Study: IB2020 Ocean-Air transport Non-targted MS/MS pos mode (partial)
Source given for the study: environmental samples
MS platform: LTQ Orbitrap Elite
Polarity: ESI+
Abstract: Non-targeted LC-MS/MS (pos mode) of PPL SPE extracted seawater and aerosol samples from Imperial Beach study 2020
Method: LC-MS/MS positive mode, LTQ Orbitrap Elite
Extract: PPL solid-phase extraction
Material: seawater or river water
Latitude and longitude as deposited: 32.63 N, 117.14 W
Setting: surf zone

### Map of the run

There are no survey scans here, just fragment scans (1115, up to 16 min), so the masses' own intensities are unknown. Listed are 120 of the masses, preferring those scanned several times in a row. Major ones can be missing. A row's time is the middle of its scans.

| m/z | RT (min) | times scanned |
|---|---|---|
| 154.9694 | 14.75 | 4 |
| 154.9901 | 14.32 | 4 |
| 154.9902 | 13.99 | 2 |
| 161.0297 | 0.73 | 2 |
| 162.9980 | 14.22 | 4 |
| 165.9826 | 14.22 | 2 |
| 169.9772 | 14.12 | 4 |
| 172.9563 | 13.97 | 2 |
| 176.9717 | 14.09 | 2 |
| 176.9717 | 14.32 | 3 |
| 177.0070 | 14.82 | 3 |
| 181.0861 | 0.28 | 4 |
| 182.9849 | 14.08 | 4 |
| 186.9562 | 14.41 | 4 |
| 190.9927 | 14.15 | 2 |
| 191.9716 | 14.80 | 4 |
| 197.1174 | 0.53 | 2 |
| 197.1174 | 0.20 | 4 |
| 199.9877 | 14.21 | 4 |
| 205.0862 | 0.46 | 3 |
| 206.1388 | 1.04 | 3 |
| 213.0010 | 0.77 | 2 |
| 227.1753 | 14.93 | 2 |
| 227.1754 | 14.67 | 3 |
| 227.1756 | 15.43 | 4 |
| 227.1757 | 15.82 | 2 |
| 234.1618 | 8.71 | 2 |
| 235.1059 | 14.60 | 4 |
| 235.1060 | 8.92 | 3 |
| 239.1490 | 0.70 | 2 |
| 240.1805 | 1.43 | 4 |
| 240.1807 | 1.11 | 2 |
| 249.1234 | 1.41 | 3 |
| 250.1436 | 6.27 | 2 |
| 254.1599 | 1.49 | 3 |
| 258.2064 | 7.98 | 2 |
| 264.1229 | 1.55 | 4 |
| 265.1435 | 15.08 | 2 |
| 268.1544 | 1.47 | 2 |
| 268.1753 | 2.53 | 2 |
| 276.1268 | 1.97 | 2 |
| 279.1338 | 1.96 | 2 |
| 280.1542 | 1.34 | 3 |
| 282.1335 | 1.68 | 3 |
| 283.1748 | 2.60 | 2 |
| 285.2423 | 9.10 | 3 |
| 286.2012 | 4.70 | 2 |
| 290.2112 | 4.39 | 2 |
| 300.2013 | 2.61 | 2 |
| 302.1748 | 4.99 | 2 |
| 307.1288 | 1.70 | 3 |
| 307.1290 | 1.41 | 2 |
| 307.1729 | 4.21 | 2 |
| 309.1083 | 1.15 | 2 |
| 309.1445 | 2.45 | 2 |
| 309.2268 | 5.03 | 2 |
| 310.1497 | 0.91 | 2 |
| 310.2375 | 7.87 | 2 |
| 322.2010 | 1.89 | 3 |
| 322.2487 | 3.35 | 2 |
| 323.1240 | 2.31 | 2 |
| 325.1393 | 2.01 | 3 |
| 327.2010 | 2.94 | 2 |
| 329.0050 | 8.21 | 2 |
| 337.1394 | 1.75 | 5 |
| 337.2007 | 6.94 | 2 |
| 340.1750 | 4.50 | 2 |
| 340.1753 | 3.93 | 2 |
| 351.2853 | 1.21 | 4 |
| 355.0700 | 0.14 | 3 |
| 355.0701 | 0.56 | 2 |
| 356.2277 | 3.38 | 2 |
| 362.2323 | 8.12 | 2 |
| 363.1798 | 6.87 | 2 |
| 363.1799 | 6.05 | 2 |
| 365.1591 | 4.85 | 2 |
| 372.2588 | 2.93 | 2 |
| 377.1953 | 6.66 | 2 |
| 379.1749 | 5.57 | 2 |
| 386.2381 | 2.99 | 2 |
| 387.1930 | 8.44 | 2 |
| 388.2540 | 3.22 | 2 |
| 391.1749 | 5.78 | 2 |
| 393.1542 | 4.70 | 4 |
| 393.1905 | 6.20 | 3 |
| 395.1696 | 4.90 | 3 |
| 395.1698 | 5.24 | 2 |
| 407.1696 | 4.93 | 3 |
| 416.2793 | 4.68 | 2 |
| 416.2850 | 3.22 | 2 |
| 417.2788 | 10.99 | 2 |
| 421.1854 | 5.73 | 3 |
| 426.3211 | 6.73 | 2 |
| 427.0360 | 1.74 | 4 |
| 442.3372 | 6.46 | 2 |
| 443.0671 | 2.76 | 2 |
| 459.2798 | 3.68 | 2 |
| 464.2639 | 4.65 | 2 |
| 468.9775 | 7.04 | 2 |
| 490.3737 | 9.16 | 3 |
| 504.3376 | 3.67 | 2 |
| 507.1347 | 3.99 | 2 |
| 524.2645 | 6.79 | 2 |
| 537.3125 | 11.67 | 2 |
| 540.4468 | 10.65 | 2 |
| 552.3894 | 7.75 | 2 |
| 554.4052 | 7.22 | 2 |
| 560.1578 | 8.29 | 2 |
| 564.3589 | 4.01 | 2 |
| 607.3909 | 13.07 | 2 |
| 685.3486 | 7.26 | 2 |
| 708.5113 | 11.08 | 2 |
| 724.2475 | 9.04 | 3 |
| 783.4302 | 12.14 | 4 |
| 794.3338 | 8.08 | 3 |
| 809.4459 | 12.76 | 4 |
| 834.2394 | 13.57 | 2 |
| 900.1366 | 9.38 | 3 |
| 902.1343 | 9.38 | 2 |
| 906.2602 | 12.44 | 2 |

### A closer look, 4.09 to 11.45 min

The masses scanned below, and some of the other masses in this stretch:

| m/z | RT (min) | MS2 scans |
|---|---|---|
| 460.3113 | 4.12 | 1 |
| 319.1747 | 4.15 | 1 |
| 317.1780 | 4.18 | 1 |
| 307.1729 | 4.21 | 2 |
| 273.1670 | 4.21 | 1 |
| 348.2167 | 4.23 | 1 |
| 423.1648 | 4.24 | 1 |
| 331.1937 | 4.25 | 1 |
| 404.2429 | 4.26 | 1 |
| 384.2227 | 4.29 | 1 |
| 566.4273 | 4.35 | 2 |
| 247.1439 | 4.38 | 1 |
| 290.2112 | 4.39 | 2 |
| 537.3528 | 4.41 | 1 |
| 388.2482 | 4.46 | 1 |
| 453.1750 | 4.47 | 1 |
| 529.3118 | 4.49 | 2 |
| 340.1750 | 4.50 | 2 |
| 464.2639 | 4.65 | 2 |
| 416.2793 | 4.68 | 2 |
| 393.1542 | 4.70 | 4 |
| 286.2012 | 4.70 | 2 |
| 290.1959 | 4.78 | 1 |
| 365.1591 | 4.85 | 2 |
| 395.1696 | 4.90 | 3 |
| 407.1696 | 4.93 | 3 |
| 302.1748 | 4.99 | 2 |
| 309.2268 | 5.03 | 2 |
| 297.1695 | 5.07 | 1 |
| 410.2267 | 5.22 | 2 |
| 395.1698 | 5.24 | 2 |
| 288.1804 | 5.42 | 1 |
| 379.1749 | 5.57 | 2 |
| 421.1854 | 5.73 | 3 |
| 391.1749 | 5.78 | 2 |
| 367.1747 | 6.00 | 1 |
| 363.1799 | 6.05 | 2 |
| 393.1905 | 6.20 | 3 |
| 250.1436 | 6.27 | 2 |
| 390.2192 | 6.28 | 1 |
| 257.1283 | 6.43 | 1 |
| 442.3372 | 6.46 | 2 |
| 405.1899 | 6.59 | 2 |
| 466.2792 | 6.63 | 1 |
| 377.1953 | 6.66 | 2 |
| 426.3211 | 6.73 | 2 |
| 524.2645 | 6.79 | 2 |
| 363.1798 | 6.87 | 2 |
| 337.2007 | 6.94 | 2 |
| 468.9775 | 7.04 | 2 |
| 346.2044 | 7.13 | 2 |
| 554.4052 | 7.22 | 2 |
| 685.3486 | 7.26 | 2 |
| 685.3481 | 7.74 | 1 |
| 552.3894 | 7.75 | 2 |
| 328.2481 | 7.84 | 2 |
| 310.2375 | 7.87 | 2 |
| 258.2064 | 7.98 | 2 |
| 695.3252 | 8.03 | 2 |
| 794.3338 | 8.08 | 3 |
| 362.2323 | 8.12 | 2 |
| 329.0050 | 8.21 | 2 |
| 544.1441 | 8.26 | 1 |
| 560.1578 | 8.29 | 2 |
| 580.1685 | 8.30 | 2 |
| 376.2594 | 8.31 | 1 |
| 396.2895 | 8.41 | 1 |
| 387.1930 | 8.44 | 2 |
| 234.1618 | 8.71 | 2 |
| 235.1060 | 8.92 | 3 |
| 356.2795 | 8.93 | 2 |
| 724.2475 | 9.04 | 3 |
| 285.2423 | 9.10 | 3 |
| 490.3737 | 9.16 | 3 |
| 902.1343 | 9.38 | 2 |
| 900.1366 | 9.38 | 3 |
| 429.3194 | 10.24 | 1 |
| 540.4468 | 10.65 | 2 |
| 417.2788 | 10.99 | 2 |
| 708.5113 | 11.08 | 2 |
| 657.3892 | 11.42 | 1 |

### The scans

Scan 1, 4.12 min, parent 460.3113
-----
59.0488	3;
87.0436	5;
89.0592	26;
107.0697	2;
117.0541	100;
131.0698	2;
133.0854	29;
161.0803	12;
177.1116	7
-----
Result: Ion C20H46NO10+, likely [M+NH4]+ of C20H42O10; structure open. Likely class: Organooxygen compounds.
Peak assignments: m/z 87.0436 C4H7O2+; m/z 89.0592 C4H9O2+; m/z 117.0541 C5H9O3+; m/z 133.0854 C6H13O3+; m/z 161.0803 C7H13O4+; m/z 177.1116 C8H17O4+

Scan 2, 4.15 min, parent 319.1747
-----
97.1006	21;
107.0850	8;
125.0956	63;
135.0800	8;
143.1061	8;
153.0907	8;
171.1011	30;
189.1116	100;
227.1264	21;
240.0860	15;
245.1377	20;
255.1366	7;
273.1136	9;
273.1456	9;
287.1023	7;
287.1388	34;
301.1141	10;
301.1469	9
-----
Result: Low-mass fragments fit 171.1011 C9H15O3+, 153.0907 C9H13O2+, 143.1061 C8H15O2+, 125.0956 C8H13O+, 107.0850 C8H11+, 97.1006 C7H13+.

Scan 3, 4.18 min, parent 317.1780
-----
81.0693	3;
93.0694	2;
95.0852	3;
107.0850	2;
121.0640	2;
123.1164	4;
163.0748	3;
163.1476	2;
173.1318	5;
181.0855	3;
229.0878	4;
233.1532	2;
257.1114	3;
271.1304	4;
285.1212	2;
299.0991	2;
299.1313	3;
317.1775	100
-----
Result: Low-mass fragments fit 173.1318 C13H17+, 163.1476 C12H19+, 123.1164 C9H15+, 107.0850 C8H11+, 95.0852 C7H11+, 93.0694 C7H9+, 81.0693 C6H9+.

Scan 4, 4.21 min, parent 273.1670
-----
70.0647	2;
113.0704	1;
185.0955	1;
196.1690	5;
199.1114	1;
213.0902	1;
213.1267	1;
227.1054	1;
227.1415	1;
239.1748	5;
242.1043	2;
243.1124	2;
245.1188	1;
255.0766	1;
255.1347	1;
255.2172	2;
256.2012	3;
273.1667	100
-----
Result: Low-mass fragments fit 113.0704 C5H9N2O+, 70.0647 C4H8N+.

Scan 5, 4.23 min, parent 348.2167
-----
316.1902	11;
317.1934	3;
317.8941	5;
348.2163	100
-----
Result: Tentative composition C20H30NO4+.
Peak assignments: m/z 316.1902 C19H26NO3+ (loss of CH4O); m/z 348.2163 precursor

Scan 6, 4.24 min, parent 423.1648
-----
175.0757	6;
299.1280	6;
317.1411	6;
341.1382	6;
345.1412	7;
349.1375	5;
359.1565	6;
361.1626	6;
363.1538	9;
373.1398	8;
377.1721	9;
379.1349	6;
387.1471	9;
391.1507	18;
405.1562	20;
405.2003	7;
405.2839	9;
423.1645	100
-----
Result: Ion formula C21H27O9+; adduct and structure open. A better scan would help confirm this.

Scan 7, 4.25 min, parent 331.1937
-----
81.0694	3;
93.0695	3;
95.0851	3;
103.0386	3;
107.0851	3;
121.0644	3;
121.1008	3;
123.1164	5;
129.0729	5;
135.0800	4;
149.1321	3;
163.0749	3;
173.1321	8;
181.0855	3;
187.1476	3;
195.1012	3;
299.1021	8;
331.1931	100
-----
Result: Low-mass fragments fit 173.1321 C13H17+, 149.1321 C11H17+, 123.1164 C9H15+, 121.1008 C9H13+, 121.0644 C8H9O+, 107.0851 C8H11+, 103.0386 C4H7O3+, 95.0851 C7H11+, 93.0695 C7H9+, 81.0694 C6H9+.

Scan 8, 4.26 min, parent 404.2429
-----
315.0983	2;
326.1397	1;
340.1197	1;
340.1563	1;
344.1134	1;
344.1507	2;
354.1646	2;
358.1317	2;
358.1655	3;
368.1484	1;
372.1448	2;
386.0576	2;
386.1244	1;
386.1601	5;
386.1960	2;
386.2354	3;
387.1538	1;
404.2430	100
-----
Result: Probably not a sample metabolite as such: calcium adduct ion, CaC17H38N3O5+.

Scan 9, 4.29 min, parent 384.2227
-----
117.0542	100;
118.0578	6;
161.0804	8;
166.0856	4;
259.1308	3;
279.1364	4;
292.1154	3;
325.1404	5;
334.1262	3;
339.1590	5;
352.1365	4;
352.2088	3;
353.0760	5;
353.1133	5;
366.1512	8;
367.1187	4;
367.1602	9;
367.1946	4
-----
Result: Low-mass fragments fit 161.0804 C7H13O4+, 117.0542 C5H9O3+. Candidate ion formulas, none certain: C16H34NO9+, score 0.44.

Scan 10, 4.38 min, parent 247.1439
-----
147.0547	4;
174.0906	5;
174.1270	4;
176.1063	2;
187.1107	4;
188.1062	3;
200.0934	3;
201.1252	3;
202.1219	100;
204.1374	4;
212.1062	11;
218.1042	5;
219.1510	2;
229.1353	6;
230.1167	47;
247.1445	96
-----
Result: Ion formula C14H19N2O2+; adduct and structure open.
Peak assignments: m/z 147.0547 C8H7N2O+; m/z 174.0906 C11H12NO+ (loss of C3H7NO); m/z 202.1219 C13H16NO+ (loss of CH3NO); m/z 212.1062 C14H14NO+ (loss of H2O + NH3); m/z 230.1167 C14H16NO2+ (loss of NH3); m/z 247.1445 precursor

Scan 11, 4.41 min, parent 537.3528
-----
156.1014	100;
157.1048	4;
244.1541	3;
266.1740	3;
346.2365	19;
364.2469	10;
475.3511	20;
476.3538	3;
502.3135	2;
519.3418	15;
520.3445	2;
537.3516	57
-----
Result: Tentative composition C29H49N2O7+.
Peak assignments: m/z 156.1014 C8H14NO2+; m/z 346.2365 C21H32NO3+; m/z 364.2469 C21H34NO4+; m/z 475.3511 C28H47N2O4+ (loss of CH2O3); m/z 519.3418 C29H47N2O6+ (loss of H2O); m/z 537.3516 precursor

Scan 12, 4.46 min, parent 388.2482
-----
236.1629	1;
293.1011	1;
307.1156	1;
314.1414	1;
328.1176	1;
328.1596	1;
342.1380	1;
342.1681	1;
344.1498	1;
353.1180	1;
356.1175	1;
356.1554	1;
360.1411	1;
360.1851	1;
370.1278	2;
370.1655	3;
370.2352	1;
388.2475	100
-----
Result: Neutral losses: H2O to 370.2352.

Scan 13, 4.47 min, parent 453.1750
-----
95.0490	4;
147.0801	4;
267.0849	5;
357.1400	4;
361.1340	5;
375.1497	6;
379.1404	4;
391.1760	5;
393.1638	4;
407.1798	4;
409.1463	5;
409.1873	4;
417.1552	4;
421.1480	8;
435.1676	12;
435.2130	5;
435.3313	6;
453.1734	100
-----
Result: Tentative composition C22H29O10+. A better scan would help confirm this.

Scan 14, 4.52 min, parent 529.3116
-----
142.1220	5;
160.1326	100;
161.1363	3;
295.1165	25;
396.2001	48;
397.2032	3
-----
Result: Low-mass fragments fit 160.1326 C8H18NO2+, 142.1220 C8H16NO+.

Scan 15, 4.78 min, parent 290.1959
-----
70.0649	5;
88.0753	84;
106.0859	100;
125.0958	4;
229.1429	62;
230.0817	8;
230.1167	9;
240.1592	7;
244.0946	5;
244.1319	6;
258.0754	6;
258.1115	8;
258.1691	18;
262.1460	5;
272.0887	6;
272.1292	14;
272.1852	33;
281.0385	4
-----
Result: Ion C14H28NO5+, likely [M+H]+ of C14H27NO5; structure open.
Possible structures for C14H27NO5 [M+H]+ (probability): O=C(O)CCCCCCCCC(=O)OCCNCCO (in silico): 11%; not listed: 89%
Peak assignments: m/z 70.0649 C4H8N+; m/z 88.0753 C4H10NO+; m/z 106.0859 C4H12NO2+; m/z 125.0958 C8H13O+; m/z 229.1429 C12H21O4+ (loss of C2H7NO); m/z 240.1592 C13H22NO3+; m/z 258.1691 C13H24NO4+ (loss of CH4O); m/z 272.1852 C14H26NO4+ (loss of H2O)

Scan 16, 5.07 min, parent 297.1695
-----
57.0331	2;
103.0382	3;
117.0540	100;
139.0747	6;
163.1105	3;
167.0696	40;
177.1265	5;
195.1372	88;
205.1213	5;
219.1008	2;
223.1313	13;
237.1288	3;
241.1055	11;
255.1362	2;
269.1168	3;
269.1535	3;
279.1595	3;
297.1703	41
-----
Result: Tentative composition C16H25O5+.
Peak assignments: m/z 117.0540 C5H9O3+; m/z 139.0747 C8H11O2+; m/z 167.0696 C9H11O3+; m/z 177.1265 C12H17O+; m/z 195.1372 C12H19O2+; m/z 205.1213 C13H17O2+ (loss of C3H8O3); m/z 223.1313 C13H19O3+ (loss of C3H6O2); m/z 241.1055 C12H17O5+ (loss of C4H8); m/z 297.1703 precursor

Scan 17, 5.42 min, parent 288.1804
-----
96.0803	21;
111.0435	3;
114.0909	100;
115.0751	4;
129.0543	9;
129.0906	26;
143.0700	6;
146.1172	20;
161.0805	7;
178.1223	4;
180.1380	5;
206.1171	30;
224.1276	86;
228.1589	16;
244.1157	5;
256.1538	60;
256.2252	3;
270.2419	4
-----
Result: Ion C14H26NO5+, likely [M+H]+ of C14H25NO5; structure open.
Possible structures for C14H25NO5 [M+H]+ (probability): COC(=O)CCCCCNC(=O)CCCCCC(=O)O (in silico): 10%; COC(=O)CCCCCNC(=O)CCCCC(=O)OC (in silico): 5%; not listed: 85%
Peak assignments: m/z 96.0803 C6H10N+; m/z 114.0909 C6H12NO+; m/z 129.0543 C6H9O3+; m/z 129.0906 C7H13O2+; m/z 143.0700 C7H11O3+; m/z 146.1172 C7H16NO2+; m/z 161.0805 C7H13O4+; m/z 180.1380 C11H18NO+; m/z 206.1171 C12H16NO2+; m/z 224.1276 C12H18NO3+; m/z 228.1589 C12H22NO3+ (loss of C2H4O2); m/z 256.1538 C13H22NO4+ (loss of CH4O)

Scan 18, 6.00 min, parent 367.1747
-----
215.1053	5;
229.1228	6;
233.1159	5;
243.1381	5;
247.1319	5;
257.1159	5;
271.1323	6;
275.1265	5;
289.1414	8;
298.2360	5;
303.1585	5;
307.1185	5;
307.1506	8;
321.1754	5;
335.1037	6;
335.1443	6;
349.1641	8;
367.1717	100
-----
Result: Ion formula C19H27O7+; adduct and structure open.
Possible structures for C19H26O7 [M+H]+ (probability): COC(=O)C1(O)C(=O)C2(CC=C(C)C)CC(O)C(C)(C)OC2=C1C(C)=O: 14%; not listed: 86%
Peak assignments: m/z 215.1053 C14H15O2+; m/z 233.1159 C14H17O3+; m/z 247.1319 C15H19O3+; m/z 257.1159 C16H17O3+; m/z 271.1323 C17H19O3+; m/z 275.1265 C16H19O4+ (loss of C3H8O3); m/z 289.1414 C17H21O4+ (loss of C2H6O3); m/z 303.1585 C18H23O4+ (loss of CH2O2 + H2O); m/z 349.1641 C19H25O6+ (loss of H2O); m/z 367.1717 precursor

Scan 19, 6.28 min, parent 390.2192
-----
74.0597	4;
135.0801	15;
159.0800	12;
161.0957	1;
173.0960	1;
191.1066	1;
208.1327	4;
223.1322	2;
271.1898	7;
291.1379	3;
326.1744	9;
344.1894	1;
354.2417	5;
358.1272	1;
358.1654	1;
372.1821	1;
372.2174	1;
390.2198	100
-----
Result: Neutral losses: HCl to 354.2417. Low-mass fragments fit 135.0801 C9H11O+, 74.0597 C3H8NO+. Candidate ion formulas, none certain: C22H33NO3P+, score 0.20.

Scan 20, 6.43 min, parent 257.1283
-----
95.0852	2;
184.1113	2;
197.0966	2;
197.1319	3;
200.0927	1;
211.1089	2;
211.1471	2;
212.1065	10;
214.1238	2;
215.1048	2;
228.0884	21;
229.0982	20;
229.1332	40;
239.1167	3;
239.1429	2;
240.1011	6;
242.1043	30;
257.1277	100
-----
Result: Ion formula C15H17N2O2+; adduct and structure open.
Peak assignments: m/z 95.0852 C7H11+; m/z 184.1113 C13H14N+ (loss of C2H3NO2); m/z 212.1065 C14H14NO+ (loss of CH3NO); m/z 228.0884 C13H12N2O2+•; m/z 229.1332 C14H17N2O+ (loss of CO); m/z 239.1167 C15H15N2O+ (loss of H2O); m/z 240.1011 C15H14NO2+ (loss of NH3); m/z 242.1043 C14H14N2O2+•; m/z 257.1277 precursor

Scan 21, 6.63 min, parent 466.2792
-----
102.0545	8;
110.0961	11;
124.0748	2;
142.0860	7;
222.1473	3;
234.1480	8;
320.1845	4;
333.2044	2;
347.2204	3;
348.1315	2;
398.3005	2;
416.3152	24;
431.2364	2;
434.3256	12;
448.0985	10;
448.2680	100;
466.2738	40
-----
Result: Tentative composition C25H40NO7+.
Peak assignments: m/z 102.0545 C4H8NO2+; m/z 110.0961 C7H12N+; m/z 142.0860 C7H12NO2+; m/z 234.1480 C14H20NO2+; m/z 320.1845 C18H26NO4+; m/z 448.2680 C25H38NO6+ (loss of H2O); m/z 466.2738 precursor

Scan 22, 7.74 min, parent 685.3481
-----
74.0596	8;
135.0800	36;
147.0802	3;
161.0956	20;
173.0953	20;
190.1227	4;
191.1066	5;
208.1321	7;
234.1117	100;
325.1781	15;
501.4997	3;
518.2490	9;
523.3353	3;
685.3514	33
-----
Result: Ion C40H49N2O8+, likely [M+H]+ of C40H48N2O8; structure open.
Possible structures for C40H48N2O8 [M+H]+ (probability): CC(C)(c1ccc(OCC(O)CN)cc1)c1ccc(OCC(O)COc2ccc(C(C)(C)c3ccc(OCC4CNC(=O)O4)cc3)cc2)cc1 (in silico): 15%; not listed: 85%
Peak assignments: m/z 74.0596 C3H8NO+; m/z 135.0800 C9H11O+; m/z 161.0956 C11H13O+; m/z 173.0953 C12H13O+; m/z 191.1066 C12H15O2+; m/z 208.1321 C12H18NO2+; m/z 234.1117 C13H16NO3+; m/z 325.1781 C21H25O3+; m/z 685.3514 precursor

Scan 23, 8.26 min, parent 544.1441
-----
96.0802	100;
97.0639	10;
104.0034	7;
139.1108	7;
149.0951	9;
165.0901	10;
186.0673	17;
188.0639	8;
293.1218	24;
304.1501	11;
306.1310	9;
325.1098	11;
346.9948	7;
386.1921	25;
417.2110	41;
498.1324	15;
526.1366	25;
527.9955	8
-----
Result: Low-mass fragments fit 149.0951 C10H13O+, 139.1108 C9H15O+, 96.0802 C6H10N+.

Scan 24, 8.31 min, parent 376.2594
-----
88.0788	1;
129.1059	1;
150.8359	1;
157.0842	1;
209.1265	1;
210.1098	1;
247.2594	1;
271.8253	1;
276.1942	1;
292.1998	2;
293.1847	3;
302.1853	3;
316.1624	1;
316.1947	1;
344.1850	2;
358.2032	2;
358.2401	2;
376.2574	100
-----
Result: Tentatively CC(C)(C)C(=O)Nc1cc(NC(=O)C(C)(C)C)cc(NC(=O)C(C)(C)C)c1 (C21H33N3O3, [M+H]+).

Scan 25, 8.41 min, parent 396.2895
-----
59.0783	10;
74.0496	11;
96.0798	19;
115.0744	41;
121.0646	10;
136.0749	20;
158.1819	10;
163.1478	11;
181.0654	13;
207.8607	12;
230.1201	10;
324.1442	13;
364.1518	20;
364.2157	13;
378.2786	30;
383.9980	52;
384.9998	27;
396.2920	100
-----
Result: Tentative composition C26H38NO2+. This ion alone may not settle the call.

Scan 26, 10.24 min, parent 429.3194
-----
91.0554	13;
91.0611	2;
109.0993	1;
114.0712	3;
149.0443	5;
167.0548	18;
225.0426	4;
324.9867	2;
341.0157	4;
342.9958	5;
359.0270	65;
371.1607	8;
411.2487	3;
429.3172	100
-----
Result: Reads as siloxane background ion.

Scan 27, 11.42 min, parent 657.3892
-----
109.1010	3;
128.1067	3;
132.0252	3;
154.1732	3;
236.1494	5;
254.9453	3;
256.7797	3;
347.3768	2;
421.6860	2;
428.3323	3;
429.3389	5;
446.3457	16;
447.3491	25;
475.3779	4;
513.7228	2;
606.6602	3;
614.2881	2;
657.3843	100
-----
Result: Low-mass fragments fit 128.1067 C7H14NO+, 109.1010 C8H13+.

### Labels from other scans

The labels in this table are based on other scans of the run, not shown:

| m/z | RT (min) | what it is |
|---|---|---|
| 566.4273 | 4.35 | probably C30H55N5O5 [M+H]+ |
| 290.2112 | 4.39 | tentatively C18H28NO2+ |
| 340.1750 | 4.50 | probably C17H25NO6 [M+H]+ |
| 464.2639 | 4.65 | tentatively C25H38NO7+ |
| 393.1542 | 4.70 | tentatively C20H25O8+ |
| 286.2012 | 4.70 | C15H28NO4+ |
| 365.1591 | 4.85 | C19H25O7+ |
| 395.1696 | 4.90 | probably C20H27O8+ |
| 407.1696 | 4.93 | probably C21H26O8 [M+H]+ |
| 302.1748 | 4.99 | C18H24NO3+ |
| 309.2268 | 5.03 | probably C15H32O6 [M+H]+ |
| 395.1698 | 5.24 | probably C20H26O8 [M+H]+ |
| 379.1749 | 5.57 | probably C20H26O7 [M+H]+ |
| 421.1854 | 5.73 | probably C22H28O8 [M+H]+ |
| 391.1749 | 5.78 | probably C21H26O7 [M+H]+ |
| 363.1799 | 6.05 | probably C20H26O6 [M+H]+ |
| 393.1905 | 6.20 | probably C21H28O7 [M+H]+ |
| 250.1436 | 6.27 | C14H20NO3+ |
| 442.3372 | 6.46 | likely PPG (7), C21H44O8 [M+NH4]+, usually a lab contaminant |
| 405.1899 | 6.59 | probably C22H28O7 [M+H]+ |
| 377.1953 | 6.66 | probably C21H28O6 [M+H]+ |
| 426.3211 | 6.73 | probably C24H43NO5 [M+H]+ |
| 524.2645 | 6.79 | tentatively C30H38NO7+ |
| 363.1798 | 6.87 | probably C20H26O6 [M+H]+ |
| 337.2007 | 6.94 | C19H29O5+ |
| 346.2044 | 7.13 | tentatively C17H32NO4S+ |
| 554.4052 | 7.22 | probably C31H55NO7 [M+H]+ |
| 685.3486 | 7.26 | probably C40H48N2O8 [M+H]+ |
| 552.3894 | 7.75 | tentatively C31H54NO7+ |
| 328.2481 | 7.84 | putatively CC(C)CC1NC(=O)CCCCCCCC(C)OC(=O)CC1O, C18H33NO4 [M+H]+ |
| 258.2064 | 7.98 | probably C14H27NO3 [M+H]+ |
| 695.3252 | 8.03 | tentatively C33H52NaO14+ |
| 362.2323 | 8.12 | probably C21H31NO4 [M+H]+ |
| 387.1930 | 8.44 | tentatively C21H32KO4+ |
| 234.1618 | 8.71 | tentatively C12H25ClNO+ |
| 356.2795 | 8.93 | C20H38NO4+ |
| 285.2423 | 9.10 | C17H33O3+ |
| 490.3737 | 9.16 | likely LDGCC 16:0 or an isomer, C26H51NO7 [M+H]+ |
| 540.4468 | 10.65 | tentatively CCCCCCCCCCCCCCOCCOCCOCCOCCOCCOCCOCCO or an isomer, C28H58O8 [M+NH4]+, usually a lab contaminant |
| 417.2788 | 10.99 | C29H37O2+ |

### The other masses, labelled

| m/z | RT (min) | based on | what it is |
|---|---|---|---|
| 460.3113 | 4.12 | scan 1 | probably C20H42O10 [M+NH4]+, in a PEG-type series, so probably a contaminant |
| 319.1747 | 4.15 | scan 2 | not assigned |
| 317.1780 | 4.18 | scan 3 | not assigned |
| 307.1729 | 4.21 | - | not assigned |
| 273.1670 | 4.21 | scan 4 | not assigned |
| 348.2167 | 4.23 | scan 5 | tentatively C20H30NO4+ |
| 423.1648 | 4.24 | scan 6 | probably C21H27O9+ |
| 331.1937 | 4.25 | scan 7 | not assigned |
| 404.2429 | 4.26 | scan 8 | probably a calcium adduct ion |
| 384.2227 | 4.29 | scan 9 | not assigned |
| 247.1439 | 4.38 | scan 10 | C14H19N2O2+ |
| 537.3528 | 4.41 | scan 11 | tentatively C29H49N2O7+ |
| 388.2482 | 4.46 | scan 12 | not assigned |
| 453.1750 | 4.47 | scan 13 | tentatively C22H29O10+ |
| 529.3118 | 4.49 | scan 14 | not assigned |
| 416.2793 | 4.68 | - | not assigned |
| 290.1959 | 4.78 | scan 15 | probably C14H27NO5 [M+H]+ |
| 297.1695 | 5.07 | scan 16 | tentatively C16H25O5+ |
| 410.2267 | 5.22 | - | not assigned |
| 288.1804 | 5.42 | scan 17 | probably C14H25NO5 [M+H]+ |
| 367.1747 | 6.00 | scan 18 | C19H27O7+ |
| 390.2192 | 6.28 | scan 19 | not assigned |
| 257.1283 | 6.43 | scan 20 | C15H17N2O2+ |
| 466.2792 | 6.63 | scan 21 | tentatively C25H40NO7+ |
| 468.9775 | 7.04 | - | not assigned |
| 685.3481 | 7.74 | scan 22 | probably C40H48N2O8 [M+H]+ |
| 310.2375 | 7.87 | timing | probably [M+H-H2O]+ of the molecule that gives 328.2481 (putatively CC(C)CC1NC(=O)CCCCCCCC(C)OC(=O)CC1O) |
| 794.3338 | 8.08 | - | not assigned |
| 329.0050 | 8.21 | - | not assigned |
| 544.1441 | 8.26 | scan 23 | not assigned |
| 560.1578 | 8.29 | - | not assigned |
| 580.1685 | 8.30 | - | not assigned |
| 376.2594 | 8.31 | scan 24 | tentatively CC(C)(C)C(=O)Nc1cc(NC(=O)C(C)(C)C)cc(NC(=O)C(C)(C)C)c1, C21H33N3O3 [M+H]+, usually a lab contaminant |
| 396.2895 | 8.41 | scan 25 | tentatively C26H38NO2+ |
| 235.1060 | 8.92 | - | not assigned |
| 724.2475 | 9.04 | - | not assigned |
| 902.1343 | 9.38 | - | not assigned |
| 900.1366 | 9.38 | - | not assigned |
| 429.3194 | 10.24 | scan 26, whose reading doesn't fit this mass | not assigned |
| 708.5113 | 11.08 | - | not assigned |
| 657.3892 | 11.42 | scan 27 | not assigned |

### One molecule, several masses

- At 7.84 min, 2 masses probably come from one molecule, putatively CC(C)CC1NC(=O)CCCCCCCC(C)OC(=O)CC1O (C18H33NO4): 328.2481 [M+H]+ and 310.2375 [M+H-H2O]+.